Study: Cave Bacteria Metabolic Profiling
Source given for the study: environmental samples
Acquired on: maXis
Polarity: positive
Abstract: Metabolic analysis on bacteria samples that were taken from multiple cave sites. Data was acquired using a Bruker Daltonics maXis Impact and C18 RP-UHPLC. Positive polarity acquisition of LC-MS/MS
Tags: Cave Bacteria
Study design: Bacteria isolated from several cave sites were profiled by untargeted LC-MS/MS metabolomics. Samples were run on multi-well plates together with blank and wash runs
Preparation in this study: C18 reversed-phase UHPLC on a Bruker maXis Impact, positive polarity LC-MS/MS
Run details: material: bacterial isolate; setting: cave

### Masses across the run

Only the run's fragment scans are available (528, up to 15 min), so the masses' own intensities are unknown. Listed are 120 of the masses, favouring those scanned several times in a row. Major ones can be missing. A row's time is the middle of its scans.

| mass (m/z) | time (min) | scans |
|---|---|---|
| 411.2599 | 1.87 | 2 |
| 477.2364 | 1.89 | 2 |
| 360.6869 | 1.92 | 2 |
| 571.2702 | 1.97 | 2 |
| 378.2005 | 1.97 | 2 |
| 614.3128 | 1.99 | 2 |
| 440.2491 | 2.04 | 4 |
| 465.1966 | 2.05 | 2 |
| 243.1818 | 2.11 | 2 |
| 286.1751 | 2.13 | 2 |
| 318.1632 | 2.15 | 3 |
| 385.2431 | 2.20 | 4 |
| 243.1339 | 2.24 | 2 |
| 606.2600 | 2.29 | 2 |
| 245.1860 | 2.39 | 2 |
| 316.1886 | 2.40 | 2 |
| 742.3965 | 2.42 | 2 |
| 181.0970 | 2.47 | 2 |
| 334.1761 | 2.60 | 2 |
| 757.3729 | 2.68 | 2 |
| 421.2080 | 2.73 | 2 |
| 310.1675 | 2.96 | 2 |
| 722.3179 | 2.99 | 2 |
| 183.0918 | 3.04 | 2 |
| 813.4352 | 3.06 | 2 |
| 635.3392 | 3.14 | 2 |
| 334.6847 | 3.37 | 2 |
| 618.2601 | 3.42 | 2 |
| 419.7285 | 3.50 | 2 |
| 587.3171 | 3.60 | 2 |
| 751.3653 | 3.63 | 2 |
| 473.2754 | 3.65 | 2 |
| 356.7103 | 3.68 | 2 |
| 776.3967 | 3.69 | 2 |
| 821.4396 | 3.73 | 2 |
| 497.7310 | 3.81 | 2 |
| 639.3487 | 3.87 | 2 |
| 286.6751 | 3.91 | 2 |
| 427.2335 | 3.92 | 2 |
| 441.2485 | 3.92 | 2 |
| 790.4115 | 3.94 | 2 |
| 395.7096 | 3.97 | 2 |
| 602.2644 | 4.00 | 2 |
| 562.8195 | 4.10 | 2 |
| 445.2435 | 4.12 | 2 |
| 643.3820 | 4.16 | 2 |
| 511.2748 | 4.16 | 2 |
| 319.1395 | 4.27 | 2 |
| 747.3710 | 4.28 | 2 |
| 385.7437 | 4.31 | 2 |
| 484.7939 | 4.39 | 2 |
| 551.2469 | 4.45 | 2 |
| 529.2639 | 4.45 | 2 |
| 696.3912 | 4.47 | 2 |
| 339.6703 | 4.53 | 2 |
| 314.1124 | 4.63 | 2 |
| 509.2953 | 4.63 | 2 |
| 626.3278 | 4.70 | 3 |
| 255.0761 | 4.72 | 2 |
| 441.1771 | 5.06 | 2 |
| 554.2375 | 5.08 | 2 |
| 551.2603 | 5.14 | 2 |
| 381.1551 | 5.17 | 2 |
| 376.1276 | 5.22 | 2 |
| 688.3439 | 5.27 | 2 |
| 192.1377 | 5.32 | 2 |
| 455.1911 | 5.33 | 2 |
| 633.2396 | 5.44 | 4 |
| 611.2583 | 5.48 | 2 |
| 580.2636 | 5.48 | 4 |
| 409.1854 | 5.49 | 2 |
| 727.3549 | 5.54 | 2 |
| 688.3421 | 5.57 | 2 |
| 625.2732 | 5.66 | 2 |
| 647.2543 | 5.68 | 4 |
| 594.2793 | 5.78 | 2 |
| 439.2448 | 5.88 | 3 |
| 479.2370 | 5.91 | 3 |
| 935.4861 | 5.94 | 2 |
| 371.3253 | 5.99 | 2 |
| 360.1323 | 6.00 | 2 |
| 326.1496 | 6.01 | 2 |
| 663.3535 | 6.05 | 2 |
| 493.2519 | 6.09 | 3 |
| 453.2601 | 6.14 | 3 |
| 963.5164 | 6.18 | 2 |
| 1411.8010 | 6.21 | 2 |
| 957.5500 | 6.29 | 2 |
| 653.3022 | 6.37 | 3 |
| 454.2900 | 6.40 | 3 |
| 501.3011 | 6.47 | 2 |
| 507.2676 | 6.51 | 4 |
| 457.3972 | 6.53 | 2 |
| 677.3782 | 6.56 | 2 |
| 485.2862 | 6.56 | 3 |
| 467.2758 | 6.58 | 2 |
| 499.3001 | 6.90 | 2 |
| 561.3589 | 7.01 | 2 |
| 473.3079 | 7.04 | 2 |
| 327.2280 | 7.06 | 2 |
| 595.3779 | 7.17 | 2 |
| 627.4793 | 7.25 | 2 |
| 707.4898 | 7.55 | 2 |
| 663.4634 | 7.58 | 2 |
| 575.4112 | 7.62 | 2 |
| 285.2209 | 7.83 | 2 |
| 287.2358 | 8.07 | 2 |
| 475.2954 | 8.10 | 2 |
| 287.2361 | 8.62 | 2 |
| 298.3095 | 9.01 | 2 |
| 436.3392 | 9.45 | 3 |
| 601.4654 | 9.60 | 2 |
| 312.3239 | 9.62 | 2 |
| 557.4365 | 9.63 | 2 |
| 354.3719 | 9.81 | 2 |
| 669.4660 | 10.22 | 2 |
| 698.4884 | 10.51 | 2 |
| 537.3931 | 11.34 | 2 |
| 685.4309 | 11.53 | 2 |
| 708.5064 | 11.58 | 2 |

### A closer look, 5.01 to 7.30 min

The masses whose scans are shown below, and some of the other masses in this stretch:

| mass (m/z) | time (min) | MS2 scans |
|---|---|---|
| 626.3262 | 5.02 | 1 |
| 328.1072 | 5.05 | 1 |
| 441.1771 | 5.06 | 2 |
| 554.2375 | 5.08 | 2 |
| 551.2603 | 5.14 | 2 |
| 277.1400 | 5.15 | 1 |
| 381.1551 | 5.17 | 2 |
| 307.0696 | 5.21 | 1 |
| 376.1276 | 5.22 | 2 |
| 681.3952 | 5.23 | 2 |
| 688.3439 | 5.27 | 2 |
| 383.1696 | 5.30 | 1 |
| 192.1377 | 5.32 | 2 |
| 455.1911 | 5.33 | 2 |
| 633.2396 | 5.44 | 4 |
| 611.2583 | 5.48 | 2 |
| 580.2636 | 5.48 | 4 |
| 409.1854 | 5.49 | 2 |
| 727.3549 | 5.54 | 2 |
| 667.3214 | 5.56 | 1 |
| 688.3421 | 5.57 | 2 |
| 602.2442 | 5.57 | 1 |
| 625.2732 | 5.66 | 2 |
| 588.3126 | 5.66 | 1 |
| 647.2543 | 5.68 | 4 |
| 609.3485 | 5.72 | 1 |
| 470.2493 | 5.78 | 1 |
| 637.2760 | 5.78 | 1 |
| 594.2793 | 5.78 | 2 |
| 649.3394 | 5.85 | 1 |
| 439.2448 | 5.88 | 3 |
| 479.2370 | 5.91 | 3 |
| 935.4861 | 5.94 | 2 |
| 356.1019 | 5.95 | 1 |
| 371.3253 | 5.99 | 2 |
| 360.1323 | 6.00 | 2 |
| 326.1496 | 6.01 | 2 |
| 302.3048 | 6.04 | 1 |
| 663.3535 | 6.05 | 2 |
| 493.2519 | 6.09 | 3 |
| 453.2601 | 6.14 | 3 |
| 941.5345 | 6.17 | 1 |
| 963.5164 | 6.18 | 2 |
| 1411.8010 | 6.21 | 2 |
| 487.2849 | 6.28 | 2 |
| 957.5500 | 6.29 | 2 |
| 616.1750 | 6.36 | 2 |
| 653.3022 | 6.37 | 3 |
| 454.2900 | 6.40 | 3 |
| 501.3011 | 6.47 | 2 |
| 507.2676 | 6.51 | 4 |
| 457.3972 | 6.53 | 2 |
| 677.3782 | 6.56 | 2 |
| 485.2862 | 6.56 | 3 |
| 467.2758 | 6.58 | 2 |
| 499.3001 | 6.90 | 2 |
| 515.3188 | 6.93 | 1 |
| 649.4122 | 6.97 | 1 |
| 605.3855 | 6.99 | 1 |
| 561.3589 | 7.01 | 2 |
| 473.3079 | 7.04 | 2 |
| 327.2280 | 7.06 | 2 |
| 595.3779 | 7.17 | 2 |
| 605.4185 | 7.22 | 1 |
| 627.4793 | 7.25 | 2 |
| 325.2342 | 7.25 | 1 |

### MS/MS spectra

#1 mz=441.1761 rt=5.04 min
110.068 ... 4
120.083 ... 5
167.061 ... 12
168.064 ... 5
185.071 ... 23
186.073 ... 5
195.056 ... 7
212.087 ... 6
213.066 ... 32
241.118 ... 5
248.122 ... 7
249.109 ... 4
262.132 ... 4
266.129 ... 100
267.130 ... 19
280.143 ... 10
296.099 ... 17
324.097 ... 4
Ion C22H25N4O6+, likely [M+H]+ of C22H24N4O6; structure open. (p = 0.94). Likely class: Carboxylic acids and derivatives.
Fragment ions:
- 167.061 = C11H7N2+
- 185.071 = C11H9N2O+
- 195.056 = C12H7N2O+
- 212.087 = C5H14N3O6+
- 213.066 = C12H9N2O2+
- 241.118 = C11H17N2O4+
- 248.122 = C9H18N3O5+
- 249.109 = C9H17N2O6+
- 262.132 = C17H16N3+
- 266.129 = C16H16N3O+
- 280.143 = C17H18N3O+
- 324.097 = C17H14N3O4+
Ranked candidates for C22H24N4O6 [M+H]+:
- CC(C)C(NC(=O)c1cc2c(cn1)[nH]c1ccccc12)C(=O)NC(CCC(=O)O)C(=O)O (in silico) (0.22)
- something else (0.78)

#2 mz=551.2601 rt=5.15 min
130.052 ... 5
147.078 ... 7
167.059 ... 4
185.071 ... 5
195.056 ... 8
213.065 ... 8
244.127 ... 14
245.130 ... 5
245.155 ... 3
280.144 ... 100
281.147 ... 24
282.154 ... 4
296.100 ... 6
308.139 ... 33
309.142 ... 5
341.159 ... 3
Ion C28H35N6O6+, likely [M+H]+ of C28H34N6O6; structure open. (p = 0.92). Likely class: Carboxylic acids and derivatives.
Fragment ions:
- 147.078 = C5H11N2O3+
- 167.059 = C11H7N2+
- 185.071 = C11H9N2O+
- 195.056 = C12H7N2O+
- 213.065 = C12H9N2O2+
- 280.144 = C17H18N3O+

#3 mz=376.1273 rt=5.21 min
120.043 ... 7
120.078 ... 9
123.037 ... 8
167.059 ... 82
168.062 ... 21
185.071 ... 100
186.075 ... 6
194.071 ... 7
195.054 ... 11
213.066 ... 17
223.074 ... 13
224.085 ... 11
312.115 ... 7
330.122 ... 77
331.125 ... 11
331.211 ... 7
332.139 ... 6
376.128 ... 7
Ion C21H18N3O4+, likely [M+H]+ of C21H17N3O4; structure open. (p = 0.94).
Fragment ions:
- 120.043 = C7H6NO+
- 167.059 = C11H7N2+
- 185.071 = C11H9N2O+
- 194.071 = C12H8N3+
- 195.054 = C12H7N2O+
- 213.066 = C12H9N2O2+
- 312.115 = C20H14N3O+ loss of CH2O2 + H2O
- 330.122 = C20H16N3O2+ loss of CH2O2
- 332.139 = C20H18N3O2+ loss of CO2
Ranked candidates for C21H17N3O4 [M+H]+:
- O=C(NC(Cc1ccc(O)cc1)C(=O)O)c1cc2c(cn1)[nH]c1ccccc12 (0.17)
- O=C(NC(Cc1ccc(O)cc1)C(=O)O)c1nccc2c1[nH]c1ccccc12 (in silico) (0.16)
- something else (0.67)

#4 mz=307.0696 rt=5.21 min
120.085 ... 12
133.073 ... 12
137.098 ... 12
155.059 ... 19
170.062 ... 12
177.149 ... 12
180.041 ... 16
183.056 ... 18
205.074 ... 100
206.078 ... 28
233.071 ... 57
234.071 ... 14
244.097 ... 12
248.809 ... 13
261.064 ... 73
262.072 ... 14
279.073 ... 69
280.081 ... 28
Ion C17H11N2O4+, likely [M+H]+ of C17H10N2O4; structure open. (p = 0.92).
Fragment ions:
- 155.059 = C10H7N2+
- 183.056 = C11H7N2O+
- 205.074 = C14H9N2+
- 233.071 = C15H9N2O+ loss of C2H2O3
- 261.064 = C16H9N2O2+ loss of CH2O2
- 279.073 = C16H11N2O3+ loss of CO
Ranked candidates for C17H10N2O4 [M+H]+:
- O=C(O)c1cc2c([nH]c3ccccc32)c(C(=O)c2ccco2)n1 (in silico) (0.14)
- O=Cc1ccc(-c2nc(C(=O)O)cc3c2[nH]c2ccccc23)o1 (in silico) (0.03)
- something else (0.83)

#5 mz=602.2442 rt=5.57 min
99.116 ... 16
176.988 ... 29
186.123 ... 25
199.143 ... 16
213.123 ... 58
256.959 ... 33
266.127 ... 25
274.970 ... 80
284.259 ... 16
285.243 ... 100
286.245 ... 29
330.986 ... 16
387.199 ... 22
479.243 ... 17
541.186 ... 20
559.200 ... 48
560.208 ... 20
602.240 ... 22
Ion C22H47NNaO12P2+, likely [M+Na]+ of C22H47NO12P2; structure open. This ion alone may not settle the call. (p = 0.75).
Fragment ions:
- 99.116 = C7H15+
- 284.259 = C17H34NO2+
- 285.243 = C17H33O3+
- 559.200 = C20H42NaO12P2+ loss of C2H5N

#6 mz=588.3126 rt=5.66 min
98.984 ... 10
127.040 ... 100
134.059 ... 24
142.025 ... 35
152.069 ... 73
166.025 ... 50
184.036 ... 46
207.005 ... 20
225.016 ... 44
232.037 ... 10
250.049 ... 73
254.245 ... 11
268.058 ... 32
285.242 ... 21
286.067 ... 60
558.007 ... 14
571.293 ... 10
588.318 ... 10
Tentative formulas, best first: C30H47NNaO9+, score 0.10.

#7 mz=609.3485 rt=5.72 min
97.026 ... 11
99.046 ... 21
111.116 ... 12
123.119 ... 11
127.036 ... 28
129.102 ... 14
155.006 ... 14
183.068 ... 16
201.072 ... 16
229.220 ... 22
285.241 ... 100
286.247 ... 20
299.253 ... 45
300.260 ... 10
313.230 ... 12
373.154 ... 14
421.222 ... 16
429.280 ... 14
Neutral losses: C12H20O10 to 285.241. Small ions: 111.116 C8H15+, 99.046 C5H7O2+.

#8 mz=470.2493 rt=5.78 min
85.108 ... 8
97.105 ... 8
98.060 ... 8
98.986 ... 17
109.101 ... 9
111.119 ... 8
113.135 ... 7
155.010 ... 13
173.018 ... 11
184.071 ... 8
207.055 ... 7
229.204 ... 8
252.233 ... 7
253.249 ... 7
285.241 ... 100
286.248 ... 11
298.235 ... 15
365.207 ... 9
Probably LPS 14:0, C20H40NO9P, as [M+H]+. (p = 0.75).
Fragment ions:
- 98.060 = C5H8NO+
- 98.986 = H4O4P+
- 109.101 = C8H13+
- 155.010 = C3H8O5P+
- 252.233 = C16H30NO+
- 285.241 = C17H33O3+
- 298.235 = C17H32NO3+
- 365.207 = C17H34O6P+

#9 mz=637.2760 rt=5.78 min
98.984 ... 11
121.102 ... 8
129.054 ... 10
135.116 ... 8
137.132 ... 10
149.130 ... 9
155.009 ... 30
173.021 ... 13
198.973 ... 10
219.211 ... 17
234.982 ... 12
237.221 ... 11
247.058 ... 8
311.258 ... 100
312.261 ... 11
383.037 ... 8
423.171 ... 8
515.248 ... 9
Small ions: 121.102 C9H13+.

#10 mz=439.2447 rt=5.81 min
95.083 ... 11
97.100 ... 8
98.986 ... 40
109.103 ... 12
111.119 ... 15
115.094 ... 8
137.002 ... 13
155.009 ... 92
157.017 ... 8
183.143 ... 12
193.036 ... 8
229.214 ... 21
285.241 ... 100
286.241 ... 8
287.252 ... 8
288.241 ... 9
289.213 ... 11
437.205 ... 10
Tentative composition C20H40O8P+. (p = 0.75). Likely class: Glycerophospholipids.
Fragment ions:
- 97.100 = C7H13+
- 98.986 = H4O4P+
- 109.103 = C8H13+
- 155.009 = C3H8O5P+
- 229.214 = C14H29O2+
- 285.241 = C17H33O3+
- 289.213 = C19H29O2+

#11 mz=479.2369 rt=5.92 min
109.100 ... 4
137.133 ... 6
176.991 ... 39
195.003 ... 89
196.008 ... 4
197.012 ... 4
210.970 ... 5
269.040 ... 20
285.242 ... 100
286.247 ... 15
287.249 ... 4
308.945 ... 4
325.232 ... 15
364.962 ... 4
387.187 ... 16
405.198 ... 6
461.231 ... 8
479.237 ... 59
Probably LPG 14:0, C20H41O9P, as [M+Na]+. (p = 0.87).
Fragment ions:
- 137.133 = C10H17+
- 176.991 = C3H7NaO5P+
- 195.003 = C3H9NaO6P+
- 285.242 = C17H33O3+
- 387.187 = C17H33NaO6P+ loss of C3H8O3
- 405.198 = C17H35NaO7P+ loss of C3H6O2
- 461.231 = C20H39NaO8P+ loss of H2O
- 479.237 = C20H41NaO9P+ (precursor)

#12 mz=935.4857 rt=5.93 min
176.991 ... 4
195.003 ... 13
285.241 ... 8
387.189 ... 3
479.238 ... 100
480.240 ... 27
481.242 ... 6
Elutes with scan 11, and together they fit one molecule, C20H41O9P, as [M+Na]+ there and [2M+Na]+ here. The ion is then C40H82NaO18P2+.

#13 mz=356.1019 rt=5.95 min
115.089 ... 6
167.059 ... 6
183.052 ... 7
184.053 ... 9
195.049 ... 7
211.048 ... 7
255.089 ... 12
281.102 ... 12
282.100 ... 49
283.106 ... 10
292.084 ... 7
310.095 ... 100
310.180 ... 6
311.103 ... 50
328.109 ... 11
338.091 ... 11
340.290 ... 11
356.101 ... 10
Ion C21H14N3O3+, likely [M+H]+ of C21H13N3O3; structure open. (p = 0.93).
Fragment ions:
- 167.059 = C11H7N2+
- 211.048 = C12H7N2O2+
- 310.095 = C20H12N3O+ loss of CH2O2
- 328.109 = C20H14N3O2+ loss of CO
- 338.091 = C21H12N3O2+ loss of H2O
- 356.101 = C21H14N3O3+ (precursor)
Ranked candidates for C21H13N3O3 [M+H]+:
- Pityriacitrin B, O=C(O)c1cc2c([nH]c3ccccc32)c(C(=O)c2c[nH]c3ccccc23)n1 (0.43)
- O=C(O)c1cc2c([nH]c3ccccc32)c(=O)c(-c2c[nH]c3ccccc23)n1 (0.10)
- something else (0.47)

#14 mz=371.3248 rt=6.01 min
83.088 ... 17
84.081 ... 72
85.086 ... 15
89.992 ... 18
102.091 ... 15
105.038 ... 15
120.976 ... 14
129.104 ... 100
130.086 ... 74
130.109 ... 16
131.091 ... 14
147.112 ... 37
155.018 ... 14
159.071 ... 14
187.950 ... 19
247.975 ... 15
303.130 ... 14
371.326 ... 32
Composition C21H43N2O3+; not identified further.

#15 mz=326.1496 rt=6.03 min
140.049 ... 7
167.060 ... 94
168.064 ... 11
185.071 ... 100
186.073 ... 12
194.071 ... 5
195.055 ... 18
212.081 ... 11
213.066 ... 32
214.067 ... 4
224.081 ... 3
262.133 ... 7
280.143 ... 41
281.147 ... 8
Ion C18H20N3O3+, likely [M+H]+ of C18H19N3O3; structure open. (p = 0.99).
Fragment ions:
- 140.049 = C10H6N+
- 167.060 = C11H7N2+
- 185.071 = C11H9N2O+
- 194.071 = C12H8N3+
- 195.055 = C12H7N2O+
- 212.081 = C12H10N3O+
- 213.066 = C12H9N2O2+
- 262.133 = C17H16N3+ loss of CH2O2 + H2O
- 280.143 = C17H18N3O+ loss of CH2O2
Ranked candidates for C18H19N3O3 [M+H]+:
- CCC(C)C(NC(=O)c1cc2c(cn1)[nH]c1ccccc12)C(=O)O (0.12)
- CCC(C)C(NC(=O)c1nccc2c1[nH]c1ccccc12)C(=O)O (in silico) (0.09)
- CC(C)CC(NC(=O)c1cc2c(cn1)[nH]c1ccccc12)C(=O)O (0.05)
- something else (0.74)

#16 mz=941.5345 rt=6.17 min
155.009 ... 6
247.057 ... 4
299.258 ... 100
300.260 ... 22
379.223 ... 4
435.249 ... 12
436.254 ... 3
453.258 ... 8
Probably LPG 15:0, C21H43O9P, as [2M+H]+. This ion alone may not settle the call. (p = 0.72).
Fragment ions:
- 155.009 = C3H8O5P+
- 299.258 = C18H35O3+

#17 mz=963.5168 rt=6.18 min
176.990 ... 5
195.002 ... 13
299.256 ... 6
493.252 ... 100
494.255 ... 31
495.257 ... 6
Elutes with scan 16, and together they fit one molecule, C21H43O9P, as [2M+H]+ there and [2M+Na]+ here. The ion is then C42H86NaO18P2+.

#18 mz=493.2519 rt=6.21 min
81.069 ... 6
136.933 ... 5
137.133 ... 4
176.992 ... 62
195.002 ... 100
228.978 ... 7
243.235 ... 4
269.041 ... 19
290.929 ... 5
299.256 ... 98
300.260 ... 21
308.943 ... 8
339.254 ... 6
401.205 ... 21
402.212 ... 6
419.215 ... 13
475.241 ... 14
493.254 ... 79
Comes out with scan 16, and together they fit one molecule, C21H43O9P, as [2M+H]+ there and [M+Na]+ here. Lipid LPG 15:0 (C21H43O9P, [M+Na]+); chains and positions are not fixed. (p = 0.91).
Fragment ions:
- 81.069 = C6H9+
- 137.133 = C10H17+
- 176.992 = C3H7NaO5P+
- 195.002 = C3H9NaO6P+
- 243.235 = C15H31O2+
- 299.256 = C18H35O3+
- 475.241 = C21H41NaO8P+ loss of H2O
- 493.254 = C21H43NaO9P+ (precursor)

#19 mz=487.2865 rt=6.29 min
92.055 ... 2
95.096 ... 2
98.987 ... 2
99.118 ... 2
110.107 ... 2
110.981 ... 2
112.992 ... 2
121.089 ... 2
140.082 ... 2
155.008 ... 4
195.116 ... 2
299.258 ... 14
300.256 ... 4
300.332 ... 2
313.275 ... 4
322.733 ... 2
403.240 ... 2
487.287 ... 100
Small ions: 99.118 C7H15+.

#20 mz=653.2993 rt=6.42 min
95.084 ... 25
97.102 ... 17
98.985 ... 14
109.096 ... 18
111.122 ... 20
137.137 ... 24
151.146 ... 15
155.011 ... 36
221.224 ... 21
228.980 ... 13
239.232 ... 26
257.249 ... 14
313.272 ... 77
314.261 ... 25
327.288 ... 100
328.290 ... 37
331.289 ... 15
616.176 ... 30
Small ions: 97.102 C7H13+.

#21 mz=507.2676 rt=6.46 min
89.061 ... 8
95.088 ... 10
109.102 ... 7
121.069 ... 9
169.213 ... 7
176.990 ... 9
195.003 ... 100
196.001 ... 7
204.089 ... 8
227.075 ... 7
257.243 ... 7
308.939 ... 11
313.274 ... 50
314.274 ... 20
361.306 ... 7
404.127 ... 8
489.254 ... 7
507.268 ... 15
Probably LPG 16:0, C22H45O9P, as [M+Na]+. A better scan would help confirm this. (p = 0.84).
Fragment ions:
- 89.061 = C4H9O2+
- 109.102 = C8H13+
- 313.274 = C19H37O3+
- 489.254 = C22H43NaO8P+ loss of H2O
- 507.268 = C22H45NaO9P+ (precursor)

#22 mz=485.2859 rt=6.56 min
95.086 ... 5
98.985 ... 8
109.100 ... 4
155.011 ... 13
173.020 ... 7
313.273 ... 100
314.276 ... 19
Appears at about the same time as scan 21, and together they fit one molecule, C22H45O9P, as [M+Na]+ there and [M+H]+ here. [M+H]+ of LPG 16:0, C22H45O9P; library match, given at the level the spectrum supports. Branching and the place of the chain on the backbone are not determined. Compound class: lysophosphatidylglycerol.
Fragment ions:
- 109.100 = C8H13+
- 155.011 = C3H8O5P+
- 173.020 = C3H10O6P+
- 313.273 = C19H37O3+

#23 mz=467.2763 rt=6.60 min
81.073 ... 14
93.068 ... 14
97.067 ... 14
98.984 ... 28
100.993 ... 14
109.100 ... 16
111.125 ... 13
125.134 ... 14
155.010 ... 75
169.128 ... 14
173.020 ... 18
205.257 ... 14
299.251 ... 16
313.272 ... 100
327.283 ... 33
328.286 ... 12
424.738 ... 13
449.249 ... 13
Tentative composition C22H44O8P+. A better scan would help confirm this. (p = 0.90).
Fragment ions:
- 93.068 = C7H9+
- 97.067 = C6H9O+
- 98.984 = H4O4P+
- 109.100 = C8H13+
- 125.134 = C9H17+
- 155.010 = C3H8O5P+
- 173.020 = C3H10O6P+
- 313.272 = C19H37O3+

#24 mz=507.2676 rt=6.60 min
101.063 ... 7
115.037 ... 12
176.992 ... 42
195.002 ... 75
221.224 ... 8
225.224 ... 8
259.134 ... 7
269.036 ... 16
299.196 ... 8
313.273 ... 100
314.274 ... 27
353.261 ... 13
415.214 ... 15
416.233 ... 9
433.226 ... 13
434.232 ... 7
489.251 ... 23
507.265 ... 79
A weak lead: LPG 16:0, C22H45O9P, [M+Na]+. (p = 0.58).
Fragment ions:
- 115.037 = C3H8NaO3+
- 176.992 = C3H7NaO5P+
- 195.002 = C3H9NaO6P+
- 225.224 = C15H29O+
- 299.196 = C13H32O5P+
- 313.273 = C19H37O3+
- 415.214 = C17H36O9P+ loss of C5H9Na
- 507.265 = C22H45NaO9P+ (precursor)

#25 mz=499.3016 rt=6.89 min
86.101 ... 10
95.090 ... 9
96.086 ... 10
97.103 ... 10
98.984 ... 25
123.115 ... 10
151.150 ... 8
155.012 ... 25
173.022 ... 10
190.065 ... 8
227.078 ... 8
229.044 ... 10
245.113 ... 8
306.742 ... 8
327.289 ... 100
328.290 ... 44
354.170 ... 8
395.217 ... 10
Probably LPG 17:0, C23H47O9P, as [M+H]+. (p = 0.75).
Fragment ions:
- 97.103 = C7H13+
- 98.984 = H4O4P+
- 151.150 = C11H19+
- 245.113 = C8H22O6P+
- 327.289 = C20H39O3+
- 395.217 = C18H36O7P+

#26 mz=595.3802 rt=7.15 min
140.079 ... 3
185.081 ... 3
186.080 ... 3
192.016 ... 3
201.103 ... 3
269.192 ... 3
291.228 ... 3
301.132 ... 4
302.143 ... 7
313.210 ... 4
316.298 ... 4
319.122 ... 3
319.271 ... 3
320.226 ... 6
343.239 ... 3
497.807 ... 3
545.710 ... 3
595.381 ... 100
Tentative composition C31H56NaO9+. This ion alone may not settle the call.

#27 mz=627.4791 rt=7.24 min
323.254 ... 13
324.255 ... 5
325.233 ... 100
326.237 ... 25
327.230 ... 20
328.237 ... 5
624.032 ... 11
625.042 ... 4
Tentative composition C34H68NaO8+. (p = 0.76).
Fragment ions:
- 323.254 = C18H36NaO3+
- 325.233 = C17H34NaO4+

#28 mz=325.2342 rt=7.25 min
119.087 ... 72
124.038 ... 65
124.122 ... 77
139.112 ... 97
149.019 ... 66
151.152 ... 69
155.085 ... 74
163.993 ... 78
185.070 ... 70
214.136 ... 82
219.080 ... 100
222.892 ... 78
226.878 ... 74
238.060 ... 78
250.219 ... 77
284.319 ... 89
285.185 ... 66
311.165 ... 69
Tentative composition C19H33O4+. The call may need more than this one scan. Much of the strong signal is not assigned to this ion.

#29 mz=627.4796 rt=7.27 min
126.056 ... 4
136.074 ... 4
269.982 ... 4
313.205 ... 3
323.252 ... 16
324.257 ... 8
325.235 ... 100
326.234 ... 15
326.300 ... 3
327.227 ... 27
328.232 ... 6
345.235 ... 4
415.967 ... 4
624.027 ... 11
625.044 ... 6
Tentative composition C34H68NaO8+. A better scan would help confirm this. (p = 0.74).
Fragment ions:
- 323.252 = C18H36NaO3+

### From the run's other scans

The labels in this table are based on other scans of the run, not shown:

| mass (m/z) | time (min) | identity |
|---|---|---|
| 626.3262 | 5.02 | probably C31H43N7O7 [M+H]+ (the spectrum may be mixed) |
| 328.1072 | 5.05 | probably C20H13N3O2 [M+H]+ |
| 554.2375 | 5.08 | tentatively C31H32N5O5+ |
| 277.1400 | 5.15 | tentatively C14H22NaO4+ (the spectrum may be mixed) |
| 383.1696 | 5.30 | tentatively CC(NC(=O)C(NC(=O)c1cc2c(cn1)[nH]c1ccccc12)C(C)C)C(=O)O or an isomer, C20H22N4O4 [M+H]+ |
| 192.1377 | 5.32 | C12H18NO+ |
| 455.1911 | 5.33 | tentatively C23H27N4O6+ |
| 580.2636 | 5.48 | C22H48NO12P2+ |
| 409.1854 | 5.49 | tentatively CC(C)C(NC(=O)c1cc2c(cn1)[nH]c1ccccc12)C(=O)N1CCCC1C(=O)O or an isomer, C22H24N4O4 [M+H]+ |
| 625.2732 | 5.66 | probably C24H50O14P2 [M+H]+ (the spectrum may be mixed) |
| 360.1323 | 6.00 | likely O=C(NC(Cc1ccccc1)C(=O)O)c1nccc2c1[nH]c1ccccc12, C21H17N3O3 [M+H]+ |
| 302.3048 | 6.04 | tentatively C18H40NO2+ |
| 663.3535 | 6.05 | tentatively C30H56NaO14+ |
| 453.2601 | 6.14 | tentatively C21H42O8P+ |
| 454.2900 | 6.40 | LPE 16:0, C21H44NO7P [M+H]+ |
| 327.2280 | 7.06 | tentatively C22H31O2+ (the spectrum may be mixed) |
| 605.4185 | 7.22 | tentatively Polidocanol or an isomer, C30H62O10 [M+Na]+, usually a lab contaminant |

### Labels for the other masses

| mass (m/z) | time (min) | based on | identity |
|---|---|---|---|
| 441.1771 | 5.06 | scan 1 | probably C22H24N4O6 [M+H]+ |
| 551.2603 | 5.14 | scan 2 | probably C28H34N6O6 [M+H]+ |
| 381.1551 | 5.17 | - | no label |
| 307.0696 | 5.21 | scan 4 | probably C17H10N2O4 [M+H]+ |
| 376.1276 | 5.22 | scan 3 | probably C21H17N3O4 [M+H]+ |
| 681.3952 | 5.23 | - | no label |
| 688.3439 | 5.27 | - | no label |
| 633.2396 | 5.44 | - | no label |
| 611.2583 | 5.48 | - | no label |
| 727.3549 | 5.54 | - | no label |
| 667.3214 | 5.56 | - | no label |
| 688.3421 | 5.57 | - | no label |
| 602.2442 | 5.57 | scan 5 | probably C22H47NO12P2 [M+Na]+ |
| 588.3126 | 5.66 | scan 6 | no label |
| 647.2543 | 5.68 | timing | probably [M+Na]+ of the molecule that gives 625.2732 (C24H50O14P2) |
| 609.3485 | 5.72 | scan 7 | no label |
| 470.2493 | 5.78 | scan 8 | likely LPS 14:0, C20H40NO9P [M+H]+ |
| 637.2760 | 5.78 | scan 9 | no label |
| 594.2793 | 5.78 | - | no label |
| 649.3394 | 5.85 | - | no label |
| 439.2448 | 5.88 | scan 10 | tentatively C20H40O8P+ |
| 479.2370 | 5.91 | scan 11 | likely LPG 14:0, C20H41O9P [M+Na]+ |
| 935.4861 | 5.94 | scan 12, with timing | probably [2M+Na]+ of the molecule that gives 479.2370 (likely LPG 14:0) |
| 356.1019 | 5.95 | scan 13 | probably C21H13N3O3 [M+H]+ |
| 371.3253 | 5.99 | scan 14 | probably C21H43N2O3+ |
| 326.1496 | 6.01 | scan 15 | probably C18H19N3O3 [M+H]+ |
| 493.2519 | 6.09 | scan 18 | LPG 15:0, C21H43O9P [M+Na]+ |
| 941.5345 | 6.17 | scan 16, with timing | probably [2M+H]+ of the molecule that gives 493.2519 (LPG 15:0) |
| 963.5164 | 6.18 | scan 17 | tentatively C42H86NaO18P2+ |
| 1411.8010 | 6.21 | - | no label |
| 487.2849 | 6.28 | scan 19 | no label |
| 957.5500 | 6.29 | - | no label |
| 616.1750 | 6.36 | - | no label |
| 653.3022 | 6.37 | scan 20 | no label |
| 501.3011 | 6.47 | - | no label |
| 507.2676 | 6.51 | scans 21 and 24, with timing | probably [M+Na]+ of the molecule that gives 485.2862 (putatively LPG 16:0) |
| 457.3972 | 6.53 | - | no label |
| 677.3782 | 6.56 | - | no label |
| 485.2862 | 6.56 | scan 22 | putatively LPG 16:0, C22H45O9P [M+H]+ |
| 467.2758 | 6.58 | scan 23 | tentatively C22H44O8P+ |
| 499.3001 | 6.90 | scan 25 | likely LPG 17:0, C23H47O9P [M+H]+ |
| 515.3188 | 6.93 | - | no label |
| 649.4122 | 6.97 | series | probably a PEG-type polymer or detergent, in a series 44.026 Da apart in neutral mass |
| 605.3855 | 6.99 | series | probably a PEG-type polymer or detergent, in a series 44.026 Da apart in neutral mass |
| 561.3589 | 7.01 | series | probably a PEG-type polymer or detergent, in a series 44.026 Da apart in neutral mass |
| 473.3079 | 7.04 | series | probably a PEG-type polymer or detergent, in a series 44.026 Da apart in neutral mass |
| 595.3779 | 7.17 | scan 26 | tentatively C31H56NaO9+ |
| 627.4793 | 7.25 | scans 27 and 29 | tentatively C34H68NaO8+ |
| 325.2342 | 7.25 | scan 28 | tentatively C19H33O4+ (the spectrum may be mixed) |

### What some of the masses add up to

- At 5.66 min, 2 masses probably come from one molecule, C24H50O14P2: 625.2732 [M+H]+ and 647.2543 [M+Na]+.
- At 5.91 min, 2 masses probably come from one molecule, likely LPG 14:0 (C20H41O9P): 479.2370 [M+Na]+ and 935.4861 [2M+Na]+.
- At 6.09 min, 2 masses probably come from one molecule, LPG 15:0 (C21H43O9P): 493.2519 [M+Na]+ and 941.5345 [2M+H]+.
- At 6.56 min, 2 masses probably come from one molecule, putatively LPG 16:0 (C22H45O9P): 485.2862 [M+H]+ and 507.2676 [M+Na]+.